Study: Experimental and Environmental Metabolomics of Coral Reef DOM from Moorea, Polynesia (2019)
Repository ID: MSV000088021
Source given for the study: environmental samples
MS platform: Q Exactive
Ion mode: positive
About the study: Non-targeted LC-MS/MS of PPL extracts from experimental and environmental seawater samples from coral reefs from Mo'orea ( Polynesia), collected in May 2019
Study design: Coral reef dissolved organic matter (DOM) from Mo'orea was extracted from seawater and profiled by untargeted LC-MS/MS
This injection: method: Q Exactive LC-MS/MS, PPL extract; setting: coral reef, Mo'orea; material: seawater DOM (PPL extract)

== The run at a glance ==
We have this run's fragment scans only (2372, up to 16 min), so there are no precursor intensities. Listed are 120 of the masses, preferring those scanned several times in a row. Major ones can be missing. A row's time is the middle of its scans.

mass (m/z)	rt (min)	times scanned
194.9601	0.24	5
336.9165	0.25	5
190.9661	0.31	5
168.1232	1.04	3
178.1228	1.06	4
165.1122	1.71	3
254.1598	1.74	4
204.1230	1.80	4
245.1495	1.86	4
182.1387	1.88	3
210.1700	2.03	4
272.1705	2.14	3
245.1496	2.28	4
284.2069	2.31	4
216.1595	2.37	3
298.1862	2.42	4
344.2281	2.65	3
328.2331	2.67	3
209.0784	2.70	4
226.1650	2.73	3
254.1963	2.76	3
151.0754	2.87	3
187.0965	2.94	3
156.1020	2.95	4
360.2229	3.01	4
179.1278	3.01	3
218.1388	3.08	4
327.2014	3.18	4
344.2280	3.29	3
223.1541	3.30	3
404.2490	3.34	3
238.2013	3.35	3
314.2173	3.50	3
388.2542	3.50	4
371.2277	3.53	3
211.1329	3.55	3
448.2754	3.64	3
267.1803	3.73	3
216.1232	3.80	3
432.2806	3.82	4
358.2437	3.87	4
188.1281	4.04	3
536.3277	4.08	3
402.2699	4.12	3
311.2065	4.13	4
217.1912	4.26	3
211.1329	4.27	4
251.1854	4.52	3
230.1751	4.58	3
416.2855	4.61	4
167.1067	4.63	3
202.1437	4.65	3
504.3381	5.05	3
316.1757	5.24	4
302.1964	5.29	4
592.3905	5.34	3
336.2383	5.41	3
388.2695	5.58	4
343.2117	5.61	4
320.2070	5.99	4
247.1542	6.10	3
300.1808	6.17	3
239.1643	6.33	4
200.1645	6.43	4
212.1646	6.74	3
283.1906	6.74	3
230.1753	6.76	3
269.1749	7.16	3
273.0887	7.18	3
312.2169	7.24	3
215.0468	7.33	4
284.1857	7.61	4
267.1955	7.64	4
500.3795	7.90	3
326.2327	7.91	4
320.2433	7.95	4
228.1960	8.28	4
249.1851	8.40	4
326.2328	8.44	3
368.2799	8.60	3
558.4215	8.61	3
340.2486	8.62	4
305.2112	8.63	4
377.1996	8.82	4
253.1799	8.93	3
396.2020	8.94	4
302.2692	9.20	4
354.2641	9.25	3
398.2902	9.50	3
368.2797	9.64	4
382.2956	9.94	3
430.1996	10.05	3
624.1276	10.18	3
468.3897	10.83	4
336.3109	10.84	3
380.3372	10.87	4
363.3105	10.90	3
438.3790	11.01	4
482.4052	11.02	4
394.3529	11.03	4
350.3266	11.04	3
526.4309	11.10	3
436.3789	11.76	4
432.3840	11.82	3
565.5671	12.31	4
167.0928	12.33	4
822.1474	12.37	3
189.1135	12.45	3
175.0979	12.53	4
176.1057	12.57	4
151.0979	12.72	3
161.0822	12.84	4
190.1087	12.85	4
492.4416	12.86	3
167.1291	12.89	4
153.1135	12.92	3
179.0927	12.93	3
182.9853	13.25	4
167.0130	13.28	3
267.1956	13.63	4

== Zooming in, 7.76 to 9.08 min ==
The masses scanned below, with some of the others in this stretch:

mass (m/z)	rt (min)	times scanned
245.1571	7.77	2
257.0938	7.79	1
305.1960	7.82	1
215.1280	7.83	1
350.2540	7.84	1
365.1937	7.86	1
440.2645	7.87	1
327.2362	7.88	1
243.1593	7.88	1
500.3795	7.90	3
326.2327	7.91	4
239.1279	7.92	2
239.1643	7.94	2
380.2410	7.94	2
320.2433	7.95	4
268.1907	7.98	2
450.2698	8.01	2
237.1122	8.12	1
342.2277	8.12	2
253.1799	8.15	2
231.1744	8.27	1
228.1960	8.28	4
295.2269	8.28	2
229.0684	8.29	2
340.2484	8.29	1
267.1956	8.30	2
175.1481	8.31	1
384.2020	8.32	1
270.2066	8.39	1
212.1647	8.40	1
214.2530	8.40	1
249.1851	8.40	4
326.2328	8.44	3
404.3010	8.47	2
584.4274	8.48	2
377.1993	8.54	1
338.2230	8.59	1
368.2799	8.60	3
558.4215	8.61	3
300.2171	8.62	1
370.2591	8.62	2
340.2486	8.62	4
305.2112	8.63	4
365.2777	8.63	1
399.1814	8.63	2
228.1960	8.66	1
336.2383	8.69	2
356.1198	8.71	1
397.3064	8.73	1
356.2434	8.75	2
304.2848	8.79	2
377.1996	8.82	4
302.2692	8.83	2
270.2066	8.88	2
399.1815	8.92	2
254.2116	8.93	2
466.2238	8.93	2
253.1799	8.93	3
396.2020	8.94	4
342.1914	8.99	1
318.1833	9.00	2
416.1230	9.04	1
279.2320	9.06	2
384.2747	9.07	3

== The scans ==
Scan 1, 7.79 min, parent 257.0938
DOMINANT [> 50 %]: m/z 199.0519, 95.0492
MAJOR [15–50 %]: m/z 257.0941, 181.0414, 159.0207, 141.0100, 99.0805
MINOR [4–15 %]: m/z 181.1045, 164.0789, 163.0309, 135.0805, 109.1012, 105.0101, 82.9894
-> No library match. Tentative formulas, best first: C12H18O4P+ 0.46. By mass alone: 135.0805 C9H11O+, 109.1012 C8H13+, 99.0805 C6H11O+, 95.0492 C6H7O+.

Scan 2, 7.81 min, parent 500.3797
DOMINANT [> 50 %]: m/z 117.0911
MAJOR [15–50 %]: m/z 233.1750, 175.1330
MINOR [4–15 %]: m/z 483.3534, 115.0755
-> [M+NH4]+ of C24H50O9, probably PPG (8), CC(O)COC(C)COC(C)COC(C)COC(C)COC(C)COC(C)COC(C)CO. Likely class: Organooxygen compounds.
Assigned peaks:
- 483.3534 C24H51O9+ (NH3 lost)
- 233.1750 C12H25O4+
- 175.1330 C9H19O3+
- 117.0911 C6H13O2+
- 115.0755 C6H11O2+
Chance of each structure for C24H50O9 [M+NH4]+:
- PPG (8), CC(O)COC(C)COC(C)COC(C)COC(C)COC(C)COC(C)COC(C)CO: 77%
- OCCCOCCCOCCCOCCCOCCCOCCCOCCCOCCCO: 5%
- CC(O)COC(C)COC(C)COC(C)COCC(C)OCC(C)OCC(C)OCC(C)O: 4%
- something else: 14%

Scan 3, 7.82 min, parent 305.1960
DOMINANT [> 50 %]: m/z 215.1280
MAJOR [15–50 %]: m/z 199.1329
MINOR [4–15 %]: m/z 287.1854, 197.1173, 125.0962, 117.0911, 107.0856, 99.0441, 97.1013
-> Tentatively 9-[2-(2-ethoxyethoxy)ethoxy]-9-oxononanoic acid, CCOCCOCCOC(=O)CCCCCCCC(=O)O or a related isomer (C15H28O6, [M+H]+).
Assigned peaks:
- 287.1854 C15H27O5+ (H2O lost)
- 215.1280 C11H19O4+ (C4H10O2 lost)
- 199.1329 C11H19O3+ (C4H10O3 lost)
- 125.0962 C8H13O+ (C7H16O5 lost)
- 117.0911 C6H13O2+ (C9H16O4 lost)
- 107.0856 C8H11+
- 99.0441 C5H7O2+
- 97.1013 C7H13+
Chance of each structure for C15H28O6 [M+H]+:
- 9-[2-(2-ethoxyethoxy)ethoxy]-9-oxononanoic acid, CCOCCOCCOC(=O)CCCCCCCC(=O)O: 35%
- something else: 65%

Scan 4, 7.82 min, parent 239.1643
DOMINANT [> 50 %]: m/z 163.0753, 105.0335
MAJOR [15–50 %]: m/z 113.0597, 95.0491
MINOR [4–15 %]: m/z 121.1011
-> Likely formula C14H22O3 ([M+H]+, ion C14H23O3+).
Assigned peaks:
- 121.1011 C9H13+ (C5H10O3 lost)
- 113.0597 C6H9O2+ (C8H14O lost)
- 105.0335 C7H5O+
- 95.0491 C6H7O+ (C8H16O2 lost)

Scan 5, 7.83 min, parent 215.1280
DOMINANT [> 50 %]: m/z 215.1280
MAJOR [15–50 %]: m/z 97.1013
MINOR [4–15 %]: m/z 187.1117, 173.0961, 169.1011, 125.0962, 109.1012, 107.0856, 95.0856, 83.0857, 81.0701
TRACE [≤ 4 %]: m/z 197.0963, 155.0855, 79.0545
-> Composition C11H19O4+; not identified further.
Assigned peaks:
- 215.1280 C11H19O4+ (precursor)
- 125.0962 C8H13O+ (C3H6O3 lost)
- 109.1012 C8H13+ (C3H6O4 lost)
- 107.0856 C8H11+ (C3H8O4 lost)
- 97.1013 C7H13+ (C4H6O4 lost)
- 95.0856 C7H11+ (C4H8O4 lost)
- 83.0857 C6H11+ (C5H8O4 lost)
- 81.0701 C6H9+ (C5H10O4 lost)
- 79.0545 C6H7+ (C5H12O4 lost)

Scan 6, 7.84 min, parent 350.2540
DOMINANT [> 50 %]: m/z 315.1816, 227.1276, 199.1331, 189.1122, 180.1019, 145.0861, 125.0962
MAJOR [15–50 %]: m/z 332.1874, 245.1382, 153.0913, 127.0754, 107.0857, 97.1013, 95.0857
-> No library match. No confident formula. By mass alone: 145.0861 C7H13O3+, 127.0754 C7H11O2+, 125.0962 C8H13O+, 107.0857 C8H11+, 97.1013 C7H13+, 95.0857 C7H11+.

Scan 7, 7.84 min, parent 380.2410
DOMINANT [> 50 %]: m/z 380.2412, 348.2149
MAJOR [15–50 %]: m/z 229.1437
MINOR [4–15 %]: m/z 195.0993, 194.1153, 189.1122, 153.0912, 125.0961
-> Likely formula C19H35NO5 ([M+Na]+, ion C19H35NNaO5+).
Assigned peaks:
- 380.2412 C19H35NNaO5+ (precursor)
- 348.2149 C18H31NNaO4+ (CH4O lost)
- 229.1437 C12H21O4+ (C7H14NNaO lost)
- 195.0993 C9H16NaO3+ (C10H19NO2 lost)
- 194.1153 C9H17NNaO2+ (C10H18O3 lost)
- 189.1122 C9H17O4+ (C10H18NNaO lost)
- 153.0912 C9H13O2+
- 125.0961 C8H13O+

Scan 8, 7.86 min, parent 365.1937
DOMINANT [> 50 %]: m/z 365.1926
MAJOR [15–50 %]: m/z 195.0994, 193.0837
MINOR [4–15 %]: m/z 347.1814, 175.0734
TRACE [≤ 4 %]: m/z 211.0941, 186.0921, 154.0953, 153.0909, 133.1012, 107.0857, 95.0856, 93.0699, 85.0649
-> Ion formula probably C18H30NaO6+.
Assigned peaks:
- 365.1926 C18H30NaO6+ (precursor)
- 211.0941 C9H16NaO4+ (C9H14O2 lost)
- 195.0994 C9H16NaO3+ (C9H14O3 lost)
- 193.0837 C9H14NaO3+ (C9H16O3 lost)
- 175.0734 C9H12NaO2+ (C9H18O4 lost)
- 153.0909 C9H13O2+
- 133.1012 C10H13+
- 107.0857 C8H11+
- 95.0856 C7H11+
- 93.0699 C7H9+
- 85.0649 C5H9O+

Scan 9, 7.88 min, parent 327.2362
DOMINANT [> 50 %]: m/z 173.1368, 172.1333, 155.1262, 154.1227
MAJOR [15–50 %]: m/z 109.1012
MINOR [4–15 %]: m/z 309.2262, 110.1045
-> Ion formula probably C18H32NO4+. The selected precursor is its M+1 isotope peak.

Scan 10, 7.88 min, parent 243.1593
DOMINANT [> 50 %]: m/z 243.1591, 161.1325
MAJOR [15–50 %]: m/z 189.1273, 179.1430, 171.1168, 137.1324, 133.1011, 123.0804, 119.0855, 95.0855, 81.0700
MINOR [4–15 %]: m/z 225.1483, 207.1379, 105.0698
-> Tentatively the lipid FA 13:2;O2 (C13H22O4, [M+H]+).
Assigned peaks:
- 243.1591 C13H23O4+ (precursor)
- 225.1483 C13H21O3+ (H2O lost)
- 207.1379 C13H19O2+ (2 H2O lost)
- 189.1273 C13H17O+ (3 H2O lost)
- 179.1430 C12H19O+ (CH2O2 + H2O lost)
- 171.1168 C13H15+
- 161.1325 C12H17+
- 137.1324 C10H17+ (C3H6O4 lost)
- 133.1011 C10H13+
- 123.0804 C8H11O+ (C5H12O3 lost)
- 119.0855 C9H11+
- 105.0698 C8H9+
- 95.0855 C7H11+ (C6H12O4 lost)
- 81.0700 C6H9+ (C7H14O4 lost)

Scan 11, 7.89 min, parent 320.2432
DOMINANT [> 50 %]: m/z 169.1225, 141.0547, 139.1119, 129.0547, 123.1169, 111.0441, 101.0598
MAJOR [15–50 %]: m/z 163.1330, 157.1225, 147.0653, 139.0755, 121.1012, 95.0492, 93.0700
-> Ion formula probably C16H34NO5+.
Assigned peaks:
- 169.1225 C10H17O2+
- 163.1330 C8H19O3+ (C8H15NO2 lost)
- 157.1225 C9H17O2+ (C7H17NO3 lost)
- 147.0653 C6H11O4+ (C10H23NO lost)
- 141.0547 C7H9O3+
- 139.1119 C9H15O+
- 139.0755 C8H11O2+
- 129.0547 C6H9O3+
- 123.1169 C9H15+
- 121.1012 C9H13+
- 111.0441 C6H7O2+
- 101.0598 C5H9O2+
- 95.0492 C6H7O+
- 93.0700 C7H9+

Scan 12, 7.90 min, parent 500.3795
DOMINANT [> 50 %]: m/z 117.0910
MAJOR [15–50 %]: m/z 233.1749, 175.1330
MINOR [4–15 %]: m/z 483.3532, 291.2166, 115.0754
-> [M+NH4]+ of C24H50O9, probably PPG (8), CC(O)COC(C)COC(C)COC(C)COC(C)COC(C)COC(C)COC(C)CO.
Assigned peaks:
- 483.3532 C24H51O9+ (NH3 lost)
- 233.1749 C12H25O4+
- 175.1330 C9H19O3+
- 117.0910 C6H13O2+
- 115.0754 C6H11O2+
Chance of each structure for C24H50O9 [M+NH4]+:
- PPG (8), CC(O)COC(C)COC(C)COC(C)COC(C)COC(C)COC(C)COC(C)CO: 77%
- OCCCOCCCOCCCOCCCOCCCOCCCOCCCOCCCO: 5%
- CC(O)COC(C)COC(C)COC(C)COCC(C)OCC(C)OCC(C)OCC(C)O: 4%
- something else: 14%

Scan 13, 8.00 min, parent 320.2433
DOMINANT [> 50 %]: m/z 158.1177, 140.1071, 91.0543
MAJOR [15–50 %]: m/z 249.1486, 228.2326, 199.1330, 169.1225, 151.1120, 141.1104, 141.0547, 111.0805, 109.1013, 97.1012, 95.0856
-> Ion formula probably C16H34NO5+. This ion alone may not settle the call.
Assigned peaks:
- 228.2326 C14H30NO+ (C2H4O4 lost)
- 169.1225 C10H17O2+
- 158.1177 C8H16NO2+ (C8H18O3 lost)
- 151.1120 C10H15O+
- 141.0547 C7H9O3+
- 140.1071 C8H14NO+
- 111.0805 C7H11O+
- 109.1013 C8H13+
- 97.1012 C7H13+
- 95.0856 C7H11+
- 91.0543 C7H7+

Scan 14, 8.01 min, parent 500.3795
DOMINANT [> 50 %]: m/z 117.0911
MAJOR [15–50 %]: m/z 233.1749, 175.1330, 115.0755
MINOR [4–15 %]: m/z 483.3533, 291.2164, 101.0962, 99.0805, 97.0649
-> [M+NH4]+ of C24H50O9, probably PPG (8), CC(O)COC(C)COC(C)COC(C)COC(C)COC(C)COC(C)COC(C)CO. Likely class: Organooxygen compounds.
Assigned peaks:
- 483.3533 C24H51O9+ (NH3 lost)
- 233.1749 C12H25O4+
- 175.1330 C9H19O3+
- 117.0911 C6H13O2+
- 115.0755 C6H11O2+
- 101.0962 C6H13O+
- 99.0805 C6H11O+
- 97.0649 C6H9O+
Chance of each structure for C24H50O9 [M+NH4]+:
- PPG (8), CC(O)COC(C)COC(C)COC(C)COC(C)COC(C)COC(C)COC(C)CO: 76%
- OCCCOCCCOCCCOCCCOCCCOCCCOCCCOCCCO: 5%
- CC(O)COC(C)COC(C)COC(C)COCC(C)OCC(C)OCC(C)OCC(C)O: 4%
- something else: 15%

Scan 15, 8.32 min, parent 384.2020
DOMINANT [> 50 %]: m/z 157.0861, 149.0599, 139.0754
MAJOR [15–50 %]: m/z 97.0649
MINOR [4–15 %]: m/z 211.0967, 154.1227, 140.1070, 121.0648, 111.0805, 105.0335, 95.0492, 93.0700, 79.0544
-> Ion formula probably C19H30NO7+.
Assigned peaks:
- 211.0967 C11H15O4+ (C8H15NO3 lost)
- 157.0861 C8H13O3+
- 154.1227 C9H16NO+
- 149.0599 C9H9O2+
- 140.1070 C8H14NO+
- 139.0754 C8H11O2+
- 121.0648 C8H9O+
- 111.0805 C7H11O+
- 105.0335 C7H5O+
- 97.0649 C6H9O+
- 95.0492 C6H7O+
- 93.0700 C7H9+
- 79.0544 C6H7+

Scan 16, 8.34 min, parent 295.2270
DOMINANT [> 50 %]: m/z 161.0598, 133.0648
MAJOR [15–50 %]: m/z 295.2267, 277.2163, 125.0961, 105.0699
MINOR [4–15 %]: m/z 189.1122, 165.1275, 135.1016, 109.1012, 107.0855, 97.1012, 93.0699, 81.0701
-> Composition C18H31O3+; not identified further.
Assigned peaks:
- 295.2267 C18H31O3+ (precursor)
- 277.2163 C18H29O2+ (H2O lost)
- 165.1275 C11H17O+ (C7H14O2 lost)
- 135.1016 C6H15O3+ (C12H16 lost)
- 133.0648 C9H9O+
- 125.0961 C8H13O+ (C10H18O2 lost)
- 109.1012 C8H13+ (C10H18O3 lost)
- 107.0855 C8H11+ (C10H20O3 lost)
- 105.0699 C8H9+ (C10H22O3 lost)
- 97.1012 C7H13+ (C11H18O3 lost)
- 93.0699 C7H9+
- 81.0701 C6H9+

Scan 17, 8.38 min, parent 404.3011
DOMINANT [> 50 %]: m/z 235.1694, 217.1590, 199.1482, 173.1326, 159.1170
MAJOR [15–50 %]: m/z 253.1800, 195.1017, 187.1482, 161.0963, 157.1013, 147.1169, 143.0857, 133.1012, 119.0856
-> Likely formula C21H38O6 ([M+NH4]+, ion C21H42NO6+).
Assigned peaks:
- 217.1590 C15H21O+
- 199.1482 C15H19+
- 195.1017 C11H15O3+
- 187.1482 C14H19+
- 173.1326 C13H17+
- 161.0963 C11H13O+
- 159.1170 C12H15+
- 157.1013 C12H13+
- 147.1169 C11H15+
- 143.0857 C11H11+
- 133.1012 C10H13+
- 119.0856 C9H11+

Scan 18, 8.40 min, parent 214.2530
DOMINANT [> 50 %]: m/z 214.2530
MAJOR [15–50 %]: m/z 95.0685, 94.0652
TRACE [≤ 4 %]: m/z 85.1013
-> Composition C14H32N+; not identified further.

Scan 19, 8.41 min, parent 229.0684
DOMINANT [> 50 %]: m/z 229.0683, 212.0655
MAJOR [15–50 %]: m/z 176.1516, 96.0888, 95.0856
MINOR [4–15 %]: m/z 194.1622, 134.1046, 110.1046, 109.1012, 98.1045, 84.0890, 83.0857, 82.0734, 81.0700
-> Ion formula probably C14H13OS+.
Assigned peaks:
- 229.0683 C14H13OS+ (precursor)
- 212.0655 C14H12S+•
- 81.0700 C6H9+ (C8H4OS lost)

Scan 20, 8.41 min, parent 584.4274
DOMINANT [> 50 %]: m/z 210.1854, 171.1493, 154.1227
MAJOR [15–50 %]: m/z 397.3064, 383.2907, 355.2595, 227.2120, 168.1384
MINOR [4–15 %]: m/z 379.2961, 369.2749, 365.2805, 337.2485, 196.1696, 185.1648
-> Ion formula probably C31H58N3O7+. This ion alone may not settle the call.
Assigned peaks:
- 397.3064 C22H41N2O4+ (C9H17NO3 lost)
- 383.2907 C21H39N2O4+
- 379.2961 C22H39N2O3+
- 369.2749 C20H37N2O4+
- 365.2805 C21H37N2O3+
- 355.2595 C19H35N2O4+
- 337.2485 C19H33N2O3+
- 227.2120 C13H27N2O+
- 210.1854 C13H24NO+
- 196.1696 C12H22NO+
- 185.1648 C10H21N2O+
- 171.1493 C9H19N2O+
- 168.1384 C10H18NO+
- 154.1227 C9H16NO+

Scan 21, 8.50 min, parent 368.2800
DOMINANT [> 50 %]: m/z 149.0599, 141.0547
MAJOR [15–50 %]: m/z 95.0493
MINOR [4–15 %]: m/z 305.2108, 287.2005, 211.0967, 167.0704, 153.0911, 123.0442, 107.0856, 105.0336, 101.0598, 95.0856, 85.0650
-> Likely formula C21H34O4 ([M+NH4]+, ion C21H38NO4+).
Assigned peaks:
- 305.2108 C19H29O3+
- 287.2005 C19H27O2+
- 211.0967 C11H15O4+ (C10H23N lost)
- 167.0704 C9H11O3+
- 153.0911 C9H13O2+
- 149.0599 C9H9O2+
- 141.0547 C7H9O3+
- 123.0442 C7H7O2+
- 107.0856 C8H11+
- 105.0336 C7H5O+
- 101.0598 C5H9O2+
- 95.0856 C7H11+
- 95.0493 C6H7O+
- 85.0650 C5H9O+

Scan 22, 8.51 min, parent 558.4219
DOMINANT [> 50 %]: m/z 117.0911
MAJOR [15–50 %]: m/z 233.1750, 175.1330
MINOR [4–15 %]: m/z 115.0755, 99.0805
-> Tentatively PPG (9), CC(O)COC(C)COC(C)COC(C)COC(C)COC(C)COC(C)COC(C)COC(C)CO (C27H56O10, [M+NH4]+). Likely class: Organooxygen compounds.
Assigned peaks:
- 233.1750 C12H25O4+
- 175.1330 C9H19O3+
- 117.0911 C6H13O2+
- 115.0755 C6H11O2+
- 99.0805 C6H11O+
Chance of each structure for C27H56O10 [M+NH4]+:
- PPG (9), CC(O)COC(C)COC(C)COC(C)COC(C)COC(C)COC(C)COC(C)COC(C)CO: 67%
- something else: 33%

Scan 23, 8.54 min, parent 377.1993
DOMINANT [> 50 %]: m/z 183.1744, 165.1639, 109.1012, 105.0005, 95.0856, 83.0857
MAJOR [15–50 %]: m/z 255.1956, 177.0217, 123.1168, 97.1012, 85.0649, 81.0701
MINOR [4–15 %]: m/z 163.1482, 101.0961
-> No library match. Tentative formulas, best first: C18H33O6S+ 0.54. Top candidate: [M+H]+ of C18H32O6S. Under C18H33O6S+: assigned ions: 255.1956 C15H27O3+, 183.1744 C12H23O+, 177.0217 C6H9O4S+, 165.1639 C12H21+, 163.1482 C12H19+, 123.1168 C9H15+, 109.1012 C8H13+, 105.0005 C3H5O2S+, 101.0961 C6H13O+, 97.1012 C7H13+, 95.0856 C7H11+, 85.0649 C5H9O+, 83.0857 C6H11+, 81.0701 C6H9+.

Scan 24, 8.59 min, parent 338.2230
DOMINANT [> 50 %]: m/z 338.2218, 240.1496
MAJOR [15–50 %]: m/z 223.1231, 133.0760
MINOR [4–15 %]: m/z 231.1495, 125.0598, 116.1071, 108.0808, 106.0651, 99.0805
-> Likely formula C21H27N3O ([M+H]+, ion C21H28N3O+).
Assigned peaks:
- 338.2218 C21H28N3O+ (precursor)
- 240.1496 C15H18N3+ (C6H10O lost)
- 231.1495 C14H19N2O+ (C7H9N lost)
- 223.1231 C15H15N2+ (C6H13NO lost)
- 133.0760 C8H9N2+
- 116.1071 C6H14NO+
- 108.0808 C7H10N+
- 106.0651 C7H8N+
- 99.0805 C6H11O+
Chance of each structure for C21H27N3O [M+H]+:
- CCCCCC(=O)NC(=Nc1ccc(C)cc1)Nc1ccc(C)cc1 (in silico): 15%
- something else: 85%

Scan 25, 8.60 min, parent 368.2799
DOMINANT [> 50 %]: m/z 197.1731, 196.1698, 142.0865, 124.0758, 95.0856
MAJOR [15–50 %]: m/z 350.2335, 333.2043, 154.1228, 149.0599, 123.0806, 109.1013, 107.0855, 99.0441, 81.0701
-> Ion formula probably C21H38NO4+.
Assigned peaks:
- 196.1698 C12H22NO+ (C9H16O3 lost)
- 154.1228 C9H16NO+
- 149.0599 C9H9O2+
- 123.0806 C8H11O+
- 109.1013 C8H13+
- 107.0855 C8H11+
- 99.0441 C5H7O2+
- 95.0856 C7H11+
- 81.0701 C6H9+

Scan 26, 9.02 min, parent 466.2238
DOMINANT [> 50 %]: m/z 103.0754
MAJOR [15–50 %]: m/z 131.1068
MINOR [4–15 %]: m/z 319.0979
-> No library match. Tentative formulas, best first: C22H37NNaO6S+ 0.08. By mass alone: 131.1068 C7H15O2+, 103.0754 C5H11O2+.

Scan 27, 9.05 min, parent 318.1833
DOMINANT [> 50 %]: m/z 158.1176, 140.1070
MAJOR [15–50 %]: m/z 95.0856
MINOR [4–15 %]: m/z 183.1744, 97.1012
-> Ion formula probably C17H29KNO2+. This ion alone may not settle the call.
Assigned peaks:
- 183.1744 C12H23O+ (C5H6KNO lost)
- 158.1176 C8H16NO2+ (C9H13K lost)
- 140.1070 C8H14NO+ (C9H15KO lost)
- 97.1012 C7H13+
- 95.0856 C7H11+

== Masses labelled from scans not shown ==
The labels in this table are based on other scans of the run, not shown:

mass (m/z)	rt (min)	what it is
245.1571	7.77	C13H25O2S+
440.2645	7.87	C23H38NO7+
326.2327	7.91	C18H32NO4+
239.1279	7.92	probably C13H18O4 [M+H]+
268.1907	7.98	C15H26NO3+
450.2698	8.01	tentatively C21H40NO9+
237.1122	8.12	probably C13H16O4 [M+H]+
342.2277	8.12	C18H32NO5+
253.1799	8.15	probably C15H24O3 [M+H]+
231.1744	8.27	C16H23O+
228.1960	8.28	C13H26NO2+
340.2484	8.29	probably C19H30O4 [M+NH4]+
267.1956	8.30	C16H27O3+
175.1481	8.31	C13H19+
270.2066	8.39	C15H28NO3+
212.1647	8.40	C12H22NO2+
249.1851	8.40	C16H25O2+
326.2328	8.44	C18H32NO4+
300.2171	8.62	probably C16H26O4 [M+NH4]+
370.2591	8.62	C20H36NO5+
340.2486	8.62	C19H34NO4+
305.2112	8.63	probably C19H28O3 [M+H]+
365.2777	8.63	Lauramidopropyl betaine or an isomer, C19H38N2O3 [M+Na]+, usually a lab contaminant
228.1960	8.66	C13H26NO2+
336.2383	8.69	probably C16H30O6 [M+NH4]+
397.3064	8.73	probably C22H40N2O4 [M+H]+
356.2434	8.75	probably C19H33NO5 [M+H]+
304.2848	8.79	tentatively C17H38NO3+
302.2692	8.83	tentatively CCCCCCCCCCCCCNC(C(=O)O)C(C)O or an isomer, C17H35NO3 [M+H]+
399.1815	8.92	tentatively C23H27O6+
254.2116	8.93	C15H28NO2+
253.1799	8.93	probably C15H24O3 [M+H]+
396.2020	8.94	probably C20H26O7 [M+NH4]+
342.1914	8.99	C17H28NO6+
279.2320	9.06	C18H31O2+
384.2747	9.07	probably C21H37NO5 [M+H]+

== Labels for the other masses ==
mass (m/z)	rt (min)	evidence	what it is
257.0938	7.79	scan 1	unlabelled
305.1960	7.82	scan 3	tentatively 9-[2-(2-ethoxyethoxy)ethoxy]-9-oxononanoic acid or an isomer, C15H28O6 [M+H]+
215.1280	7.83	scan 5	C11H19O4+
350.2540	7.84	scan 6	unlabelled
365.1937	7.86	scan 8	tentatively C18H30NaO6+
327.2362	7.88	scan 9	perhaps an isotope peak of C18H32NO4+
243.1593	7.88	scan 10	tentatively FA 13:2;O2, C13H22O4 [M+H]+
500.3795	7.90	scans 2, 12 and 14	likely PPG (8), C24H50O9 [M+NH4]+, usually a lab contaminant
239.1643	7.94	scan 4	probably C14H22O3 [M+H]+
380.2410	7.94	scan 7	probably C19H35NO5 [M+Na]+
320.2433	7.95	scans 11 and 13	tentatively C16H34NO5+
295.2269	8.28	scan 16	C18H31O3+
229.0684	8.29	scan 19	tentatively C14H13OS+
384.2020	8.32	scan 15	tentatively C19H30NO7+
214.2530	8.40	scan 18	probably C14H32N+
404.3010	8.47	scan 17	probably C21H38O6 [M+NH4]+
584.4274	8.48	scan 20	tentatively C31H58N3O7+
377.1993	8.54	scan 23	unlabelled
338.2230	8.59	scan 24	probably C21H27N3O [M+H]+
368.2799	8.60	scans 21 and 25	probably C21H34O4 [M+NH4]+
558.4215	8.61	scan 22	tentatively PPG (9), C27H56O10 [M+NH4]+, usually a lab contaminant
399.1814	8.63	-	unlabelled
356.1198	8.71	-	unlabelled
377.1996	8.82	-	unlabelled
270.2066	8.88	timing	probably [M+NH4]+ of the molecule that gives 253.1799 (C15H24O3)
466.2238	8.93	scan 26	unlabelled
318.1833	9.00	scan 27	tentatively C17H29KNO2+
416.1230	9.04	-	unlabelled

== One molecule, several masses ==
- At 8.93 min, 2 masses probably come from one molecule, C15H24O3: 253.1799 [M+H]+ and 270.2066 [M+NH4]+.